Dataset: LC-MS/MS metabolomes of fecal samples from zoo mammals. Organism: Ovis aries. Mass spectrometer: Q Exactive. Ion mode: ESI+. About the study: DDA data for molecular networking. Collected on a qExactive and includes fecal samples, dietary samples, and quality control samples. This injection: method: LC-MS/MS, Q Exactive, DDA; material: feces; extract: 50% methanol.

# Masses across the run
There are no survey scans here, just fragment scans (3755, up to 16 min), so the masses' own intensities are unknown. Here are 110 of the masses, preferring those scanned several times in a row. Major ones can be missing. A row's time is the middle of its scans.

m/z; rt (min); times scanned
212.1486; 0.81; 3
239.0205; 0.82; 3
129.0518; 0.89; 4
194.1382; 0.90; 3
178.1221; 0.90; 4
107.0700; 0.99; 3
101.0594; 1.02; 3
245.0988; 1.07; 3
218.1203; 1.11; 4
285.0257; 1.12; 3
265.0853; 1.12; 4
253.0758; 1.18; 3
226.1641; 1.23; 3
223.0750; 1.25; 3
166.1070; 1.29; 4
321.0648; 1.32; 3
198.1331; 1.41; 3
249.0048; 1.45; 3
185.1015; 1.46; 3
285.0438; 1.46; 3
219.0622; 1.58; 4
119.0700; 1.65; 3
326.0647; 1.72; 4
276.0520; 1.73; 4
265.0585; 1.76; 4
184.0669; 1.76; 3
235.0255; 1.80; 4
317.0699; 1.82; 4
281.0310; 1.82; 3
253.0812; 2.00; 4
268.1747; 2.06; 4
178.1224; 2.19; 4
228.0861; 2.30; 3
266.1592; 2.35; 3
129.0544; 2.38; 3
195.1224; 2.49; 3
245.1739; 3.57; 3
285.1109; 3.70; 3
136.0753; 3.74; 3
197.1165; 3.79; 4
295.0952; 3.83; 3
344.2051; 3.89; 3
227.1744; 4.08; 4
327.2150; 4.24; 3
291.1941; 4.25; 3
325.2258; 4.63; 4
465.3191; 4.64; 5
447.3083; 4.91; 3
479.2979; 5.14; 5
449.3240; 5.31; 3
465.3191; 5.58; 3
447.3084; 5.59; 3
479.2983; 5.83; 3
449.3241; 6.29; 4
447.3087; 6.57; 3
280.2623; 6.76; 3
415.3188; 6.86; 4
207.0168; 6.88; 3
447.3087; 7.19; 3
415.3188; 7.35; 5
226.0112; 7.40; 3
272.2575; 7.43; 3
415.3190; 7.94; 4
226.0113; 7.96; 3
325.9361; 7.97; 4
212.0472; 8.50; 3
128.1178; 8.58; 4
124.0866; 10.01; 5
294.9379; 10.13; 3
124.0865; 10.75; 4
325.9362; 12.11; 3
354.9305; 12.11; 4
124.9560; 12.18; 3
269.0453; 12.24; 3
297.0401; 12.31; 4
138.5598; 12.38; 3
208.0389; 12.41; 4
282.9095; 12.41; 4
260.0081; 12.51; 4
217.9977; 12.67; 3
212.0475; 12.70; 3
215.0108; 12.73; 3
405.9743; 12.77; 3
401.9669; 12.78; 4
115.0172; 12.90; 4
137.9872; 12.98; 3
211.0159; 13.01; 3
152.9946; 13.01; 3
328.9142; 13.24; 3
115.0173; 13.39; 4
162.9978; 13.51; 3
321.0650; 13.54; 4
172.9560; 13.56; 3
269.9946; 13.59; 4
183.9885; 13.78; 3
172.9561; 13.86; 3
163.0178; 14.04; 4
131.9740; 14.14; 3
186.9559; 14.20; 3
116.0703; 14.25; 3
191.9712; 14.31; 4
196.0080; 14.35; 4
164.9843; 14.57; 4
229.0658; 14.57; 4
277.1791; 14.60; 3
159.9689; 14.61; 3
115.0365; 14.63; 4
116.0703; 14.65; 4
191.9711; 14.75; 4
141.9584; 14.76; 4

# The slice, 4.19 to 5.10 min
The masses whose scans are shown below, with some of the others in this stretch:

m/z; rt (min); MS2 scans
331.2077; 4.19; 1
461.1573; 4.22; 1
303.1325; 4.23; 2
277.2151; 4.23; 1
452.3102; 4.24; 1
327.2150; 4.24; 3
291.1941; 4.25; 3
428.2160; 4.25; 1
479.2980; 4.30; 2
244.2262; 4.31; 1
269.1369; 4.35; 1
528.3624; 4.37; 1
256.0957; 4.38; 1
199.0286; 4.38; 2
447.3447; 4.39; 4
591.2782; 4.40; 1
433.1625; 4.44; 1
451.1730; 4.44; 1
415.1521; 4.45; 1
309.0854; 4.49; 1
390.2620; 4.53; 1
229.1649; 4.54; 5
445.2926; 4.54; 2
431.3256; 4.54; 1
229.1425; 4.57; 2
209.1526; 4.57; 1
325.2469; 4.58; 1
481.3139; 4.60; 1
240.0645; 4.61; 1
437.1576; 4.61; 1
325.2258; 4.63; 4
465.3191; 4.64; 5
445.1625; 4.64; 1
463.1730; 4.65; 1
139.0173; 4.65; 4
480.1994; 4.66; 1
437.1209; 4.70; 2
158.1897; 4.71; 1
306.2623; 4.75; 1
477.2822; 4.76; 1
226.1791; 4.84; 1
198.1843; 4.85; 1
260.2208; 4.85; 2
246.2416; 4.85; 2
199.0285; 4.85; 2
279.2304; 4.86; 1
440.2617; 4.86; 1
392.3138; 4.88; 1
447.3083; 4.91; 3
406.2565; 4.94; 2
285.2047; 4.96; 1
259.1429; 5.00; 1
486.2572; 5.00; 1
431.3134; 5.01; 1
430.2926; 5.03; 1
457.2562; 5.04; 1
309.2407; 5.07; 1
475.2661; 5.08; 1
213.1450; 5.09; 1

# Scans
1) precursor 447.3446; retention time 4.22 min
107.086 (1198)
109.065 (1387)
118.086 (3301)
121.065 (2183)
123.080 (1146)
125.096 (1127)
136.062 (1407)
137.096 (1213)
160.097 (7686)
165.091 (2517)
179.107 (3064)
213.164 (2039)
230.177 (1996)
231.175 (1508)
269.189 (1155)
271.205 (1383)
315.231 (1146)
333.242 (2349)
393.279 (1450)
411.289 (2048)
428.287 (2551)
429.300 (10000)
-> Tentative composition C28H47O4+. This scan alone may not settle the call. Some main peaks are unassigned, so the spectrum may be mixed.

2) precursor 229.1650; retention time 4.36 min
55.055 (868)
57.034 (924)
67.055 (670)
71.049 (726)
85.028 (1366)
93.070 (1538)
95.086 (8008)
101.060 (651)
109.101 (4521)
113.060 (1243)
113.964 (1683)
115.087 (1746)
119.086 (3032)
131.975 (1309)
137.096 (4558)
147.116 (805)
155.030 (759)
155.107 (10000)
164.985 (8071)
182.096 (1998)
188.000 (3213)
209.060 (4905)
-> Ion formula C10H21N4O2+; adduct and structure open. This scan alone may not settle the call.
Fragment ions:
m/z 115.087 C5H11N2O+ (loss of C5H10N2O)
m/z 113.060 C6H9O2+ (loss of C4H12N4)
m/z 109.101 C8H13+ (loss of C2H8N4O2)
m/z 101.060 C5H9O2+ (loss of C5H12N4)
m/z 95.086 C7H11+ (loss of C3H10N4O2)
m/z 93.070 C7H9+ (loss of C3H12N4O2)
m/z 85.028 C4H5O2+ (loss of C6H16N4)
m/z 71.049 C4H7O+ (loss of C6H14N4O)
m/z 67.055 C5H7+ (loss of C5H14N4O2)
m/z 57.034 C3H5O+ (loss of C7H16N4O)
m/z 55.055 C4H7+ (loss of C6H14N4O2)
Candidates for C5H10N2O [2M+H]+, with the chance of each:
N-Nitrosopiperidine (NPIP), O=NN1CCCCC1 (0.15)
1,3-Dimethyl-2-imidazolidinone, CN1CCN(C)C1=O (0.06)
none of these (0.79)

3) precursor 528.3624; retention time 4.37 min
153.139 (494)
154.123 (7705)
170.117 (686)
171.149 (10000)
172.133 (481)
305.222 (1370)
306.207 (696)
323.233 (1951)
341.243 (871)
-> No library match. Tentative formulas, best first: C27H50N3O7+, score 0.28. By mass alone: 171.149 C9H19N2O+, 170.117 C9H16NO2+, 154.123 C9H16NO+.

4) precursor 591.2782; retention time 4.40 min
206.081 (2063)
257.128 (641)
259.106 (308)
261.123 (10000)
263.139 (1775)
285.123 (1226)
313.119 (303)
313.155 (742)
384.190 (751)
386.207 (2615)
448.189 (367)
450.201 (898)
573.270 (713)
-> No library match. Tentative formulas, best first: C29H45ClN2NaO7+, score 0.19; C32H39N4O7+, score 0.15.

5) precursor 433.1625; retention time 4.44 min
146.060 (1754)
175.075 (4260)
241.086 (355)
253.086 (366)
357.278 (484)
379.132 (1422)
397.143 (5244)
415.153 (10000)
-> C26H25O6+; most likely C26H24O6 as [M+H]+. No structure assigned.
Fragment ions:
m/z 415.153 C26H23O5+ (loss of H2O)
m/z 397.143 C26H21O4+ (loss of 2 H2O)
m/z 379.132 C26H19O3+ (loss of 3 H2O)
m/z 175.075 C11H11O2+

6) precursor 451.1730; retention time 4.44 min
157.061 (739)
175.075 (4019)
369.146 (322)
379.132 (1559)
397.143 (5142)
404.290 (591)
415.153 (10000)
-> Tentative composition C26H27O7+. This ion alone may not settle the call.
Fragment ions:
m/z 415.153 C26H23O5+ (loss of 2 H2O)
m/z 397.143 C26H21O4+ (loss of 3 H2O)
m/z 379.132 C26H19O3+
m/z 175.075 C11H11O2+

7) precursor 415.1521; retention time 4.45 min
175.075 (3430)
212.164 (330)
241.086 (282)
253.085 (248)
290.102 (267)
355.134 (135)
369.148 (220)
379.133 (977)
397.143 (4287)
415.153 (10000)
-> Comes out with scan 5, and together they fit one molecule, C26H24O6, as [M+H]+ there and [M+H-H2O]+ here. That would make the ion C26H23O5+.
Fragment ions:
m/z 415.153 C26H23O5+ precursor
m/z 397.143 C26H21O4+ (loss of H2O)
m/z 379.133 C26H19O3+ (loss of 2 H2O)
m/z 369.148 C25H21O3+ (loss of CH2O2)
m/z 253.085 C16H13O3+ (loss of C10H10O2)
m/z 241.086 C15H13O3+ (loss of C11H10O2)
m/z 175.075 C11H11O2+

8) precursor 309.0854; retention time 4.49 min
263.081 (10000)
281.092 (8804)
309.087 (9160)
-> [M+H]+ of C17H12N2O4, probably Flazin, O=C(O)c1cc2c([nH]c3ccccc32)c(-c2ccc(CO)o2)n1.
Fragment ions:
m/z 309.087 C17H13N2O4+ precursor
m/z 281.092 C16H13N2O3+ (loss of CO)
m/z 263.081 C16H11N2O2+ (loss of CH2O2)
Candidates for C17H12N2O4 [M+H]+, with the chance of each:
Flazin, O=C(O)c1cc2c([nH]c3ccccc32)c(-c2ccc(CO)o2)n1 (0.76)
none of these (0.24)

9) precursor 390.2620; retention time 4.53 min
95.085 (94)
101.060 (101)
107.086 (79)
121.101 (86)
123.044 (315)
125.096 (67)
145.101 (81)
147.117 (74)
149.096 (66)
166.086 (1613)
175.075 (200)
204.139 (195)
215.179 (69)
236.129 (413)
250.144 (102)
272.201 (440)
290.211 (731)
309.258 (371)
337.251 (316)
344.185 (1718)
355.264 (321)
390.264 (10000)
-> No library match. No confident formula. By mass alone: 123.044 C7H7O2+, 121.101 C9H13+, 101.060 C5H9O2+, 95.085 C7H11+.

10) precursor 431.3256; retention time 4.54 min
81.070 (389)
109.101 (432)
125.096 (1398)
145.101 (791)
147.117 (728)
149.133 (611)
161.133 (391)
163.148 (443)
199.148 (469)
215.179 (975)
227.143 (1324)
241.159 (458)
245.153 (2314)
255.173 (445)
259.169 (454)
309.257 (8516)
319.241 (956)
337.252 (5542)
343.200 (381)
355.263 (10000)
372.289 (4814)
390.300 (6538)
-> Tentative composition C26H43N2O3+. This ion alone may not settle the call.
Fragment ions:
m/z 390.300 C24H40NO3+ (loss of C2H3N)
m/z 372.289 C24H38NO2+ (loss of C2H5NO)
m/z 355.263 C24H35O2+ (loss of C2H8N2O)
m/z 337.252 C24H33O+
m/z 319.241 C24H31+
m/z 309.257 C23H33+ (loss of C3H10N2O3)
m/z 259.169 C17H23O2+ (loss of C9H20N2O)
m/z 255.173 C18H23O+ (loss of C8H20N2O2)
m/z 245.153 C16H21O2+ (loss of C10H22N2O)
m/z 241.159 C17H21O+ (loss of C9H22N2O2)
m/z 227.143 C16H19O+
m/z 215.179 C16H23+
m/z 199.148 C15H19+
m/z 163.148 C12H19+
m/z 149.133 C11H17+
m/z 147.117 C11H15+
m/z 145.101 C11H13+
m/z 125.096 C8H13O+
m/z 109.101 C8H13+

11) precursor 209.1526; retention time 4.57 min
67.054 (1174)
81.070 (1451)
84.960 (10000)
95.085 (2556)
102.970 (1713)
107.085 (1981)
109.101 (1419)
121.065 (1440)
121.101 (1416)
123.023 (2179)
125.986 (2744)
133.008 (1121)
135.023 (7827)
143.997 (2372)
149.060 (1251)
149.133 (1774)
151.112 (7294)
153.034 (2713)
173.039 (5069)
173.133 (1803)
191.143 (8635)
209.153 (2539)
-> Ion formula C13H21O2+; adduct and structure open.

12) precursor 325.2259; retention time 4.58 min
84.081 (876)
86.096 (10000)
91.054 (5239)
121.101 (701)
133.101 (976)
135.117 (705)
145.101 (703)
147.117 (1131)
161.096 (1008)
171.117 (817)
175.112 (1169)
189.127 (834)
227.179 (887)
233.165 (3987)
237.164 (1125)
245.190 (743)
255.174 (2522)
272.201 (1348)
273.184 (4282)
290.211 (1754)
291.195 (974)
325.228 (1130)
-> [M]+ of C21H29N2O, probably Denatonium, CC[N+](CC)(CC(=O)Nc1c(C)cccc1C)Cc1ccccc1.
Fragment ions:
m/z 325.228 C21H29N2O+ precursor
m/z 272.201 C18H26NO+ (loss of C3H3N)
m/z 255.174 C18H23O+ (loss of C3H6N2)
m/z 245.190 C17H25O+ (loss of C4H4N2)
m/z 237.164 C18H21+ (loss of C3H8N2O)
m/z 233.165 C14H21N2O+ (loss of C7H8)
m/z 227.179 C17H23+ (loss of C4H6N2O)
m/z 189.127 C13H17O+ (loss of C8H12N2)
m/z 175.112 C12H15O+ (loss of C9H14N2)
m/z 171.117 C13H15+ (loss of C8H14N2O)
m/z 161.096 C11H13O+ (loss of C10H16N2)
m/z 147.117 C11H15+ (loss of C10H14N2O)
m/z 145.101 C11H13+ (loss of C10H16N2O)
m/z 135.117 C10H15+ (loss of C11H14N2O)
m/z 133.101 C10H13+ (loss of C11H16N2O)
m/z 121.101 C9H13+
m/z 91.054 C7H7+ benzyl/tropylium
m/z 86.096 C5H12N+
m/z 84.081 C5H10N+
Candidates for C21H29N2O [M]+, with the chance of each:
Denatonium, CC[N+](CC)(CC(=O)Nc1c(C)cccc1C)Cc1ccccc1 (0.83)
none of these (0.17)

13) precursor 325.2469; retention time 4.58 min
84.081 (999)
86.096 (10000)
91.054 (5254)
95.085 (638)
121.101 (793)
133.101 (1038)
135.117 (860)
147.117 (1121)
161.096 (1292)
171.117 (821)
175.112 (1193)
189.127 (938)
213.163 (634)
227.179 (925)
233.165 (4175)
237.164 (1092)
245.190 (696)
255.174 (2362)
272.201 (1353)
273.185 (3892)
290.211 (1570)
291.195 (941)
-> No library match. Tentative formulas, best first: C18H33N2O3+, score 0.11. Mass differences fit H2O + NH3 to 290.211. By mass alone: 147.117 C11H15+, 135.117 C10H15+, 133.101 C10H13+, 121.101 C9H13+, 95.085 C7H11+, 91.054 C7H7+, 86.096 C5H12N+, 84.081 C5H10N+. Often a marker: 91.054 (benzyl or tropylium), 86.096 (leucine or isoleucine immonium); isomers are possible.

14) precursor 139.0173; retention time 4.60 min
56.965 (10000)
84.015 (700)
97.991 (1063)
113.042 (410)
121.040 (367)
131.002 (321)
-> Likely calcium adduct ion: CaC4H7N2O+.

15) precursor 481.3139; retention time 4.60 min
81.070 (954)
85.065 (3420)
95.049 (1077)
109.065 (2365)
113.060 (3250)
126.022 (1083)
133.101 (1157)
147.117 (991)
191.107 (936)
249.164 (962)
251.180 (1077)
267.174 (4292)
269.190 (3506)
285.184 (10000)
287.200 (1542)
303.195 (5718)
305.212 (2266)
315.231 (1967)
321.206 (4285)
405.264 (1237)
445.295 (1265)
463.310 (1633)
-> Ion formula C27H45O7+; adduct and structure open. Class: Steroids and steroid derivatives.
Fragment ions:
m/z 445.295 C27H41O5+ (loss of 2 H2O)
m/z 405.264 C24H37O5+ (loss of C3H8O2)
m/z 321.206 C19H29O4+ (loss of C8H16O3)
m/z 315.231 C21H31O2+ (loss of C6H14O5)
m/z 305.212 C19H29O3+ (loss of C8H16O4)
m/z 303.195 C19H27O3+ (loss of C8H18O4)
m/z 287.200 C19H27O2+ (loss of C8H18O5)
m/z 251.180 C19H23+
m/z 249.164 C19H21+
m/z 191.107 C12H15O2+
m/z 147.117 C11H15+
m/z 133.101 C10H13+
m/z 113.060 C6H9O2+
m/z 109.065 C7H9O+
m/z 95.049 C6H7O+
m/z 85.065 C5H9O+
m/z 81.070 C6H9+

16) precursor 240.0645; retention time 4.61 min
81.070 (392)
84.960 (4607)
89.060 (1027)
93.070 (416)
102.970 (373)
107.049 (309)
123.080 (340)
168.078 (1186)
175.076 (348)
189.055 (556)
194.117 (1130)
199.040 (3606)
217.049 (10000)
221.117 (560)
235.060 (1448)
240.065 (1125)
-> Likely calcium adduct ion: CaC8H14N3O3+.

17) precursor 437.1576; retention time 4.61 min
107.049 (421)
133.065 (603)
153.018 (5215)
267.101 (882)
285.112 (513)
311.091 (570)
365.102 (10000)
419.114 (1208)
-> Tentative composition C25H25O7+.
Fragment ions:
m/z 365.102 C21H17O6+ (loss of C4H8O)
m/z 311.091 C18H15O5+ (loss of C7H10O2)
m/z 285.112 C17H17O4+ (loss of C8H8O3)
m/z 267.101 C17H15O3+ (loss of C8H10O4)
m/z 153.018 C7H5O4+
m/z 133.065 C9H9O+
m/z 107.049 C7H7O+

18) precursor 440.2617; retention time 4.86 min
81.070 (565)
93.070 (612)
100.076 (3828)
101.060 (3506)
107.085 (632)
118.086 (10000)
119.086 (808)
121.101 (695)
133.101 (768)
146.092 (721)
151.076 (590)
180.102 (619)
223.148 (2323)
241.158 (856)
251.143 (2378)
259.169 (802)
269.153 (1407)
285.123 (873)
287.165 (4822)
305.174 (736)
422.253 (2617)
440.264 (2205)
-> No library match. Tentative formulas, best first: C22H35N5NaO3+, score 0.21. Mass differences fit H2O to 422.253. By mass alone: 151.076 C9H11O2+, 146.092 C5H12N3O2+, 133.101 C10H13+, 121.101 C9H13+, 119.086 C9H11+, 118.086 C5H12NO2+, 107.085 C8H11+, 101.060 C5H9O2+, 100.076 C5H10NO+, 93.070 C7H9+, 81.070 C6H9+.

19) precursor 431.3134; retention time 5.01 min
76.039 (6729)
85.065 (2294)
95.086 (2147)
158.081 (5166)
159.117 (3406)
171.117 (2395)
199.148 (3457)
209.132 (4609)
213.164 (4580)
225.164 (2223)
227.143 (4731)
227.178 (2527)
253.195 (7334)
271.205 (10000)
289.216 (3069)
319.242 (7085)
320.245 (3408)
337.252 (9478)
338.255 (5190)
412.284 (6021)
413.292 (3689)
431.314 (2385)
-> Tentative composition C27H43O4+.
Fragment ions:
m/z 431.314 C27H43O4+ precursor
m/z 337.252 C24H33O+
m/z 319.242 C24H31+
m/z 289.216 C19H29O2+ (loss of C8H14O2)
m/z 271.205 C19H27O+ (loss of C8H16O3)
m/z 253.195 C19H25+ (loss of C8H18O4)
m/z 227.178 C17H23+
m/z 227.143 C16H19O+
m/z 225.164 C17H21+
m/z 213.164 C16H21+
m/z 209.132 C16H17+
m/z 199.148 C15H19+
m/z 171.117 C13H15+
m/z 159.117 C12H15+
m/z 95.086 C7H11+
m/z 85.065 C5H9O+

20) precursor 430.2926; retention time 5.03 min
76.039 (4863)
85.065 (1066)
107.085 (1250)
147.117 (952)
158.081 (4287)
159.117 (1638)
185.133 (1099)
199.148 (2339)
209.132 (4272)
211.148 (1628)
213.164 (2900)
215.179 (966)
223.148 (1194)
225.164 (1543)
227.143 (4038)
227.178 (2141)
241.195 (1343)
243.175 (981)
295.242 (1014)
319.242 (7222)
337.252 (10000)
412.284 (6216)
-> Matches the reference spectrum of glycocholic acid. Formula C26H43NO6, ion [M+H-2H2O]+, structure CC(CCC(=O)NCC(=O)O)C1CCC2C3C(O)CC4CC(O)CCC4(C)C3CC(O)C12C. Compound class: Lipids and lipid-like molecules > Steroids and steroid derivatives.
Fragment ions:
m/z 412.284 C26H38NO3+ (loss of H2O)
m/z 337.252 C24H33O+ (loss of C2H7NO3)
m/z 319.242 C24H31+
m/z 295.242 C22H31+ (loss of C4H9NO4)
m/z 243.175 C17H23O+ (loss of C9H17NO3)
m/z 241.195 C18H25+ (loss of C8H15NO4)
m/z 227.178 C17H23+
m/z 227.143 C16H19O+
m/z 225.164 C17H21+
m/z 223.148 C17H19+
m/z 213.164 C16H21+
m/z 211.148 C16H19+
m/z 209.132 C16H17+
m/z 199.148 C15H19+
m/z 185.133 C14H17+
m/z 159.117 C12H15+
m/z 158.081 C7H12NO3+
m/z 147.117 C11H15+
m/z 107.085 C8H11+
m/z 85.065 C5H9O+
m/z 76.039 C2H6NO2+

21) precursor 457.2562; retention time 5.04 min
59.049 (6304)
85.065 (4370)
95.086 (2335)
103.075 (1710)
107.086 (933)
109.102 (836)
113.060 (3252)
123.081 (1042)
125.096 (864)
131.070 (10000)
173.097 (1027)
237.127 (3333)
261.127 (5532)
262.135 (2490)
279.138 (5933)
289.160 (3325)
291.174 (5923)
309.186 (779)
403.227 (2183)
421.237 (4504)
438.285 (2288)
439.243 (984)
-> Tentative composition C27H37O6+.
Fragment ions:
m/z 421.237 C27H33O4+ (loss of 2 H2O)
m/z 403.227 C27H31O3+ (loss of 3 H2O)
m/z 291.174 C21H23O+ (loss of C6H14O5)
m/z 279.138 C19H19O2+ (loss of C8H18O4)
m/z 262.135 C19H18O+•
m/z 237.127 C17H17O+
m/z 173.097 C12H13O+
m/z 131.070 C6H11O3+
m/z 125.096 C8H13O+
m/z 123.081 C8H11O+
m/z 113.060 C6H9O2+
m/z 109.102 C8H13+
m/z 107.086 C8H11+
m/z 103.075 C5H11O2+
m/z 95.086 C7H11+
m/z 85.065 C5H9O+
m/z 59.049 C3H7O+

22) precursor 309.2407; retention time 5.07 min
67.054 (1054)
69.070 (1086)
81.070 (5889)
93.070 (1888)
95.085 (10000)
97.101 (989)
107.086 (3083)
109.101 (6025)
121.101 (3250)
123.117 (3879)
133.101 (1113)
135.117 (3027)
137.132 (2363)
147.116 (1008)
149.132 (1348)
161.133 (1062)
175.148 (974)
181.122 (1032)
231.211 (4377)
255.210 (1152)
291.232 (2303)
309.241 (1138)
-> Tentatively the lipid MG 16:2 (C19H34O4, [M+H-H2O]+).
Fragment ions:
m/z 309.241 C19H33O3+ precursor
m/z 291.232 C19H31O2+ (loss of H2O)
m/z 255.210 C19H27+ (loss of 3 H2O)
m/z 231.211 C17H27+ (loss of C2H6O3)
m/z 181.122 C11H17O2+ (loss of C8H16O)
m/z 175.148 C13H19+ (loss of C6H14O3)
m/z 161.133 C12H17+ (loss of C7H16O3)
m/z 149.132 C11H17+ (loss of C8H16O3)
m/z 147.116 C11H15+ (loss of C8H18O3)
m/z 137.132 C10H17+ (loss of C9H16O3)
m/z 135.117 C10H15+ (loss of C9H18O3)
m/z 133.101 C10H13+ (loss of C9H20O3)
m/z 123.117 C9H15+ (loss of C10H18O3)
m/z 121.101 C9H13+ (loss of C10H20O3)
m/z 109.101 C8H13+
m/z 107.086 C8H11+
m/z 97.101 C7H13+
m/z 95.085 C7H11+
m/z 93.070 C7H9+
m/z 81.070 C6H9+
m/z 69.070 C5H9+
m/z 67.054 C5H7+

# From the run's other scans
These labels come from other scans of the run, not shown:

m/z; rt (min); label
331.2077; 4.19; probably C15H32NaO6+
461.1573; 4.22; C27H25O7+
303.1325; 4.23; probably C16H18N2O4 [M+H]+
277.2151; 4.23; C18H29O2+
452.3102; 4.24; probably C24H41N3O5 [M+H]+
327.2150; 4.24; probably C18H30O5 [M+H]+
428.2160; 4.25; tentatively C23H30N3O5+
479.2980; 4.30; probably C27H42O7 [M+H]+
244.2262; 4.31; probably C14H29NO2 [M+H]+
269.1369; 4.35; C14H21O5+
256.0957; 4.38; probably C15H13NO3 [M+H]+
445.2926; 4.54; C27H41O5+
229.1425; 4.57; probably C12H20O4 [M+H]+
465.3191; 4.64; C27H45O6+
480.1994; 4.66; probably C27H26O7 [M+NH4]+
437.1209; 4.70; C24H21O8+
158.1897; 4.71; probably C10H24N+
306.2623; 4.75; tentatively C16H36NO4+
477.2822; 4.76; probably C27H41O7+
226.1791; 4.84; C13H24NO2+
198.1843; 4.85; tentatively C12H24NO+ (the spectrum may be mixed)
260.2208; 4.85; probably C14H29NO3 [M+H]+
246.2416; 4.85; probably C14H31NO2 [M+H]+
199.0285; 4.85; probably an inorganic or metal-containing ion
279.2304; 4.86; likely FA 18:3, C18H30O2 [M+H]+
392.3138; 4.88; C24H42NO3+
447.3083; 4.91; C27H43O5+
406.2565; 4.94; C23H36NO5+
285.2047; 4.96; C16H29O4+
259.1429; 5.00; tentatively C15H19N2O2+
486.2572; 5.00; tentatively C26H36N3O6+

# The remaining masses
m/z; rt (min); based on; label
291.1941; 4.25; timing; probably [M+H-2H2O]+ of the molecule that gives 327.2150 (C18H30O5)
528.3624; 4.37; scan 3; unknown
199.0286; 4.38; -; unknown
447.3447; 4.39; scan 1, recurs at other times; tentatively C28H47O4+ (the spectrum may be mixed) (perhaps background, or a peak's tail)
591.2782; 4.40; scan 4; unknown
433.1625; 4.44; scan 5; probably C26H24O6 [M+H]+
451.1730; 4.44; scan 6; tentatively C26H27O7+
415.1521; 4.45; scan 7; tentatively C26H23O5+
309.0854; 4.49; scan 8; likely Flazin, C17H12N2O4 [M+H]+
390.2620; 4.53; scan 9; unknown
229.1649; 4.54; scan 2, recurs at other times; probably C10H21N4O2+ (perhaps background, or a peak's tail)
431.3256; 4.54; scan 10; tentatively C26H43N2O3+
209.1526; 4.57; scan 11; probably C13H21O2+
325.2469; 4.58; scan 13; unknown
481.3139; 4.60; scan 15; C27H45O7+
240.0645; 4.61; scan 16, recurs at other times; probably a calcium adduct ion (perhaps background, or a peak's tail)
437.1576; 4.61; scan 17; tentatively C25H25O7+
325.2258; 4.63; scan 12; likely Denatonium, C21H29N2O [M]+, usually a lab contaminant
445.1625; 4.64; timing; probably [M+H-H2O]+ of the molecule that gives 480.1994 (C27H26O7)
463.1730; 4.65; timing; probably [M+H]+ of the molecule that gives 480.1994 (C27H26O7)
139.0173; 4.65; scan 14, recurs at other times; probably a calcium adduct ion (perhaps background, or a peak's tail)
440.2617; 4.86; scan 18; unknown
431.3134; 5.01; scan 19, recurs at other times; tentatively C27H43O4+ (perhaps background, or a peak's tail)
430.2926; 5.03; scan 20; putatively glycocholic acid, C26H43NO6 [M+H-2H2O]+
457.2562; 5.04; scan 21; tentatively C27H37O6+
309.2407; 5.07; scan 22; tentatively MG 16:2, C19H34O4 [M+H-H2O]+
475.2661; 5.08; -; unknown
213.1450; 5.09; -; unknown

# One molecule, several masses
- At 4.24 min, 2 masses probably come from one molecule, C18H30O5: 327.2150 [M+H]+ and 291.1941 [M+H-2H2O]+.
- At 4.66 min, 3 masses probably come from one molecule, C27H26O7: 480.1994 [M+NH4]+, 463.1730 [M+H]+ and 445.1625 [M+H-H2O]+.